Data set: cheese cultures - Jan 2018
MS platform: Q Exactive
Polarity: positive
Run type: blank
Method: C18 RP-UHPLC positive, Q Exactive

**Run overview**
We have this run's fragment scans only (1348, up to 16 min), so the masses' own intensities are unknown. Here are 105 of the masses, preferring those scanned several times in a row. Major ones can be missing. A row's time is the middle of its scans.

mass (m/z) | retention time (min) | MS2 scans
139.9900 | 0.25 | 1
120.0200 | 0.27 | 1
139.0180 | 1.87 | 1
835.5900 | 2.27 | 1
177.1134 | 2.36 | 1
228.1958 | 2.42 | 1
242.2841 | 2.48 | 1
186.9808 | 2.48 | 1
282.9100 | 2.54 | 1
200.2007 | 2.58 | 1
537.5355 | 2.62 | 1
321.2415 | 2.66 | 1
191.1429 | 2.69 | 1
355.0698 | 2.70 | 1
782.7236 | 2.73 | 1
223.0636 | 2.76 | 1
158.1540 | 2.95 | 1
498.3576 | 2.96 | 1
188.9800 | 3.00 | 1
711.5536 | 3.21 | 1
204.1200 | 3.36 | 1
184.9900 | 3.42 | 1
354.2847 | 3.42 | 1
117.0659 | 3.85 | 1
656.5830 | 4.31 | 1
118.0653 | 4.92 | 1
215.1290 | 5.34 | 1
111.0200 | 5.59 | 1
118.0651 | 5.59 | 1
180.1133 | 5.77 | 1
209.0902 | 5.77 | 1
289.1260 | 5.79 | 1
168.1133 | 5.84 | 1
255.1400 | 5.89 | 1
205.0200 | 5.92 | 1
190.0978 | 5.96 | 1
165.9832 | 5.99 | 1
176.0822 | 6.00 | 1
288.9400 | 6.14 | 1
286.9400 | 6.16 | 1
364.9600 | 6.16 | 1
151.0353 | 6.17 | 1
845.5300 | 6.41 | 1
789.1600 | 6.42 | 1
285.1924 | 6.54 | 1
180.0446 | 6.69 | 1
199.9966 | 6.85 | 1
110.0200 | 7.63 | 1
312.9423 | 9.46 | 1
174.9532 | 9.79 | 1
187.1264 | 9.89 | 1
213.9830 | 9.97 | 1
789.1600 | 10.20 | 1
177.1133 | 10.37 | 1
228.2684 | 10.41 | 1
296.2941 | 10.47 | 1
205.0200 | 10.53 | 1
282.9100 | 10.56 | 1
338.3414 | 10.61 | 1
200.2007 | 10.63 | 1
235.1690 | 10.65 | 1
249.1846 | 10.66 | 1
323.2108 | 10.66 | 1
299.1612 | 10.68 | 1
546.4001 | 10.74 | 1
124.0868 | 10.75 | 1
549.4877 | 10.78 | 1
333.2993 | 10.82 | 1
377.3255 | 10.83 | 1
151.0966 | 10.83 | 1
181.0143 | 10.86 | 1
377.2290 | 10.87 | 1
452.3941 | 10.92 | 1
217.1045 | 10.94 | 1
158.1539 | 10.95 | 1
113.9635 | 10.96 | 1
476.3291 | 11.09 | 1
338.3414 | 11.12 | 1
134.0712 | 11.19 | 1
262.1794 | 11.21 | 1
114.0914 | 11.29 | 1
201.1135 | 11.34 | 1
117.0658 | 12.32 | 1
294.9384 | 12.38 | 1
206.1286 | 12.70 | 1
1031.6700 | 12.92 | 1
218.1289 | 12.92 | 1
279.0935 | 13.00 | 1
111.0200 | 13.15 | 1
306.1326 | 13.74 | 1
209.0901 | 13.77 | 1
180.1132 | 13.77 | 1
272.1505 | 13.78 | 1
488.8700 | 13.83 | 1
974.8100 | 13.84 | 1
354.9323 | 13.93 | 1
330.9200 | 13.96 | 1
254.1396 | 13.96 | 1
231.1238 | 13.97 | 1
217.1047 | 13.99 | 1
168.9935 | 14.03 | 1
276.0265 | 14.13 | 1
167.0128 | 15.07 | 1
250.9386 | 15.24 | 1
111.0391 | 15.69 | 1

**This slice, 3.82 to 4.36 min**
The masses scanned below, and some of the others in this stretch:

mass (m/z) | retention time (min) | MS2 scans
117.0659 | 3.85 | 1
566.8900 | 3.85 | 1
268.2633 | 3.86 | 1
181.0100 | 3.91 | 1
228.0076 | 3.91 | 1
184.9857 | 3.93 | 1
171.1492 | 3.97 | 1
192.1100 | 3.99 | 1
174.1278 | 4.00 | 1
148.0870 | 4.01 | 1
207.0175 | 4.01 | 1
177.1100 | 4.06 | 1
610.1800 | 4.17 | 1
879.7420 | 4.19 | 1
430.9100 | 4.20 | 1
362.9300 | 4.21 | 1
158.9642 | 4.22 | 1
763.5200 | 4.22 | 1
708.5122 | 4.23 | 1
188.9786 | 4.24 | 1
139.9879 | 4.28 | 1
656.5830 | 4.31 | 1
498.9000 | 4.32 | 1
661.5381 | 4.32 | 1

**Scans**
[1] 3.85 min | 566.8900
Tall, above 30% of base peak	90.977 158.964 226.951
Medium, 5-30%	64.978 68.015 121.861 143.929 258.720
Reads as salt cluster ion. Confidence 0.80.

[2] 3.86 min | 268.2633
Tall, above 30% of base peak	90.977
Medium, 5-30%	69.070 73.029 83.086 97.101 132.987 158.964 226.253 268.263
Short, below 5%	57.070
Best ion formula, uncertain: C17H34NO+. This spectrum alone may not be enough to confirm it. Much of the strong signal is not assigned to this ion.

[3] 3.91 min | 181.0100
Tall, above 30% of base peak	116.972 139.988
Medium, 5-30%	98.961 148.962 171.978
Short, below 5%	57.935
Reads as inorganic or metal-containing ion. Confidence 0.80.

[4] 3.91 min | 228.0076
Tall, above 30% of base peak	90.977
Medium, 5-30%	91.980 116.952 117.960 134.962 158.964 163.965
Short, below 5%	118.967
Reads as inorganic or metal-containing ion. Confidence 0.80.

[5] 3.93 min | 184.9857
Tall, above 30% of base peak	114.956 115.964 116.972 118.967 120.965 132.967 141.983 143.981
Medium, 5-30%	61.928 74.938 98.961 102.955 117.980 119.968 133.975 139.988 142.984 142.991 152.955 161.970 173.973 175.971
Reads as inorganic or metal-containing ion. Confidence 0.80.

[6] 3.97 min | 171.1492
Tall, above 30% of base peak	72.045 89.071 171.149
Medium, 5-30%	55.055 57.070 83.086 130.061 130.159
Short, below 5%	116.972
Tentatively 3-Cyclohexyl-1,1-dimethylurea, CN(C)C(=O)NC1CCCCC1 or a related isomer (C9H18N2O, [M+H]+). Confidence 0.50.
Fragment ions:
- m/z 55.055 C4H7+
- m/z 57.070 C4H9+
- m/z 72.045 C3H6NO+ (loss of C6H13N)
- m/z 83.086 C6H11+ (loss of C3H8N2O)
- m/z 89.071 C3H9N2O+ (loss of C6H10)
- m/z 171.149 C9H19N2O+ precursor
Ranked candidates for C9H18N2O [M+H]+:
- 27% 3-Cyclohexyl-1,1-dimethylurea, CN(C)C(=O)NC1CCCCC1
- 73% none of these

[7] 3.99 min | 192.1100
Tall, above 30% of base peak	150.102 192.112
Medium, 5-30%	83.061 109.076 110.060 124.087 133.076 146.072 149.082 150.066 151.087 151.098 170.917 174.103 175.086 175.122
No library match. Formula candidates: C8H15N3NaO+, score 0.14. Fragments with one fitting formula: 150.102 C8H12N3+, 149.082 C7H9N4+, 124.087 C6H10N3+, 110.060 C6H8NO+, 109.076 C6H9N2+, 83.061 C4H7N2+.

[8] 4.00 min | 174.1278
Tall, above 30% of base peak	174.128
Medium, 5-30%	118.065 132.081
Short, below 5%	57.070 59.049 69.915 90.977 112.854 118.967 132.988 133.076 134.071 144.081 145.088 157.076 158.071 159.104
Tentatively 2,2,4-Trimethyl-1,2-dihydroquinoline, CC1=CC(C)(C)Nc2ccccc21 (C12H15N, [M+H]+). A better scan would help confirm this. Confidence 0.57.
Fragment ions:
- m/z 57.070 C4H9+
- m/z 118.065 C8H8N+ (loss of C4H8)
- m/z 132.081 C9H10N+ (loss of C3H6)
- m/z 144.081 C10H10N+ (loss of C2H6)
- m/z 145.088 C10H11N+•
- m/z 159.104 C11H13N+•
- m/z 174.128 C12H16N+ precursor
Ranked candidates for C12H15N [M+H]+:
- 57% 2,2,4-Trimethyl-1,2-dihydroquinoline, CC1=CC(C)(C)Nc2ccccc21
- 43% none of these

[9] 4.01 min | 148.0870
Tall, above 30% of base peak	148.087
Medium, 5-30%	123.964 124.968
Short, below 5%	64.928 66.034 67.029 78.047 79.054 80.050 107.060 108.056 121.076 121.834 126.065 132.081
Composition C8H10N3+; not identified further.

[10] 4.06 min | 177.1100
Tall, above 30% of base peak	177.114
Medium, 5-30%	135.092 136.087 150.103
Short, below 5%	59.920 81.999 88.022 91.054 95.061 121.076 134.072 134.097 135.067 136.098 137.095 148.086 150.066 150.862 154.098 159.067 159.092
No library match. No formula scored well. Fragments with one fitting formula: 95.061 C5H7N2+.

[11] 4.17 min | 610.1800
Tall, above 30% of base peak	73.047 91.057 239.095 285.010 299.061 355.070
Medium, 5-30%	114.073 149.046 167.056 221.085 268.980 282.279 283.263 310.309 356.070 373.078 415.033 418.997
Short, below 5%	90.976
Reads as siloxane background ion. Confidence 0.95.

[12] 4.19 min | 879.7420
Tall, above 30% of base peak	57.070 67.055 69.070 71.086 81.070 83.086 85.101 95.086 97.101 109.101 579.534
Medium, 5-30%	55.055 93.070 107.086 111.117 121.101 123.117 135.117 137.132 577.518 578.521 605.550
C55H100NaO6+; most likely C55H100O6 as [M+Na]+. No structure assigned. Confidence 0.83. Class: Glycerolipids. A better scan would help confirm this.
Fragment ions:
- m/z 55.055 C4H7+
- m/z 57.070 C4H9+
- m/z 67.055 C5H7+
- m/z 69.070 C5H9+
- m/z 71.086 C5H11+
- m/z 81.070 C6H9+
- m/z 83.086 C6H11+
- m/z 85.101 C6H13+
- m/z 93.070 C7H9+
- m/z 95.086 C7H11+
- m/z 97.101 C7H13+
- m/z 107.086 C8H11+
- m/z 109.101 C8H13+
- m/z 111.117 C8H15+
- m/z 121.101 C9H13+
- m/z 123.117 C9H15+
- m/z 135.117 C10H15+
- m/z 137.132 C10H17+

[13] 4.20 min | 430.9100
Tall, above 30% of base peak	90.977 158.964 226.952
Reads as salt cluster ion. Confidence 0.80.

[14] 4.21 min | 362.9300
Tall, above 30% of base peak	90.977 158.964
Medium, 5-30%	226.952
Reads as salt cluster ion. Confidence 0.97.

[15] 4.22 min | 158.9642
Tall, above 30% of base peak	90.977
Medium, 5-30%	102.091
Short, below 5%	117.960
Reads as salt cluster ion. Confidence 0.80.

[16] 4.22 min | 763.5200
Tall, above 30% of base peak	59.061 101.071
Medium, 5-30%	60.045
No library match. No formula scored well. Fragments with one fitting formula: 101.071 C4H9N2O+, 60.045 C2H6NO+, 59.061 C2H7N2+.

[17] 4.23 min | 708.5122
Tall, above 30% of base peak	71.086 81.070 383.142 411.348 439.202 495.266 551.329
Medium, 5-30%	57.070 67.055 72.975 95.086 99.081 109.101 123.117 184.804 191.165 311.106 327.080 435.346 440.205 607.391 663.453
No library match. No formula scored well. Precursor loses C2H7N to 663.453. Fragments with one fitting formula: 123.117 C9H15+, 109.101 C8H13+, 99.081 C6H11O+, 95.086 C7H11+, 81.070 C6H9+, 71.086 C5H11+, 67.055 C5H7+, 57.070 C4H9+.

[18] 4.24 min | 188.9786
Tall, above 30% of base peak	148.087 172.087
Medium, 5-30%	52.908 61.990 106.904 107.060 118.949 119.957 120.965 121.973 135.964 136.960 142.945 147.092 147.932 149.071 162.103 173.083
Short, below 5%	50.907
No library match. No formula scored well.

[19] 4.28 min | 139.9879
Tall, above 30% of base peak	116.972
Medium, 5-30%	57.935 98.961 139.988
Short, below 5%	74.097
Reads as nickel adduct ion (NiC4H6N2+). Confidence 0.60.

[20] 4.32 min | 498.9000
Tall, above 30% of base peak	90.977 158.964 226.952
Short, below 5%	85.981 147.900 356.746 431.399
Reads as salt cluster ion. Confidence 0.96.

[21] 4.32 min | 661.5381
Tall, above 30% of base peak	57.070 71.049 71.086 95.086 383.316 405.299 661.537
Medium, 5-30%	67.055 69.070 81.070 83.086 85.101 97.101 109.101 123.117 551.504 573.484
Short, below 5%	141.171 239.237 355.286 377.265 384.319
C39H74NaO6+; most likely C39H74O6 as [M+Na]+. No structure assigned. Confidence 0.98. Class: Glycerolipids.
Fragment ions:
- m/z 57.070 C4H9+
- m/z 67.055 C5H7+
- m/z 69.070 C5H9+
- m/z 71.049 C4H7O+
- m/z 71.086 C5H11+
- m/z 81.070 C6H9+
- m/z 83.086 C6H11+
- m/z 85.101 C6H13+
- m/z 95.086 C7H11+
- m/z 97.101 C7H13+
- m/z 109.101 C8H13+
- m/z 123.117 C9H15+
- m/z 239.237 C16H31O+
- m/z 355.286 C21H39O4+
- m/z 383.316 C23H43O4+
- m/z 405.299 C23H42NaO4+
- m/z 573.484 C35H66NaO4+ (loss of C4H8O2)
- m/z 661.537 C39H74NaO6+ precursor

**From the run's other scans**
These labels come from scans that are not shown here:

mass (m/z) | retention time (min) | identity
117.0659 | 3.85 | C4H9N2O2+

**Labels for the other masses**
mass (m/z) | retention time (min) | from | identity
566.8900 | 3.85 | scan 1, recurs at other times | probably a salt cluster ion (perhaps background, or a peak's tail)
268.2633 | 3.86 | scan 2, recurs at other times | tentatively C17H34NO+ (the spectrum may be mixed) (perhaps background, or a peak's tail)
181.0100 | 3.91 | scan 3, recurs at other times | probably an inorganic or metal-containing ion (perhaps background, or a peak's tail)
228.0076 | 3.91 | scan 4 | probably an inorganic or metal-containing ion
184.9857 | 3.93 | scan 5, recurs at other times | probably an inorganic or metal-containing ion (perhaps background, or a peak's tail)
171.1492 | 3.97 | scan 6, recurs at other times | tentatively 3-Cyclohexyl-1,1-dimethylurea or an isomer, C9H18N2O [M+H]+ (perhaps background, or a peak's tail)
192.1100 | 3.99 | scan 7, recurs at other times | unlabelled (perhaps background, or a peak's tail)
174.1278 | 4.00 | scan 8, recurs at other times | tentatively 2,2,4-Trimethyl-1,2-dihydroquinoline, C12H15N [M+H]+, usually a lab contaminant (perhaps background, or a peak's tail)
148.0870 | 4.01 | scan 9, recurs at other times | probably C8H10N3+ (perhaps background, or a peak's tail)
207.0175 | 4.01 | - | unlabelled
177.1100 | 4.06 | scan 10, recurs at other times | unlabelled (perhaps background, or a peak's tail)
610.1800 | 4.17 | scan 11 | probably a siloxane background ion
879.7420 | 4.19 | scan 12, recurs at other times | probably C55H100O6 [M+Na]+ (perhaps background, or a peak's tail)
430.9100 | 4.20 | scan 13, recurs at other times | probably a salt cluster ion (perhaps background, or a peak's tail)
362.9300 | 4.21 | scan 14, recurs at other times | probably a salt cluster ion (perhaps background, or a peak's tail)
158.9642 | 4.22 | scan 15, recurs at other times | probably a salt cluster ion (perhaps background, or a peak's tail)
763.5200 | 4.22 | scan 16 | unlabelled
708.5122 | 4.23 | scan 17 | unlabelled
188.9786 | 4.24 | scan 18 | unlabelled
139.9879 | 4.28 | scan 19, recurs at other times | probably a nickel adduct ion (perhaps background, or a peak's tail)
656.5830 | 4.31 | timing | probably [M+NH4]+ of the molecule that gives 661.5381 (C39H74O6)
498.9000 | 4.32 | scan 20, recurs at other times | probably a salt cluster ion (perhaps background, or a peak's tail)
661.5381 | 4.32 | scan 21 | probably C39H74O6 [M+Na]+

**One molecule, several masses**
- At 4.32 min, 2 masses probably come from one molecule, C39H74O6: 661.5381 [M+Na]+ and 656.5830 [M+NH4]+.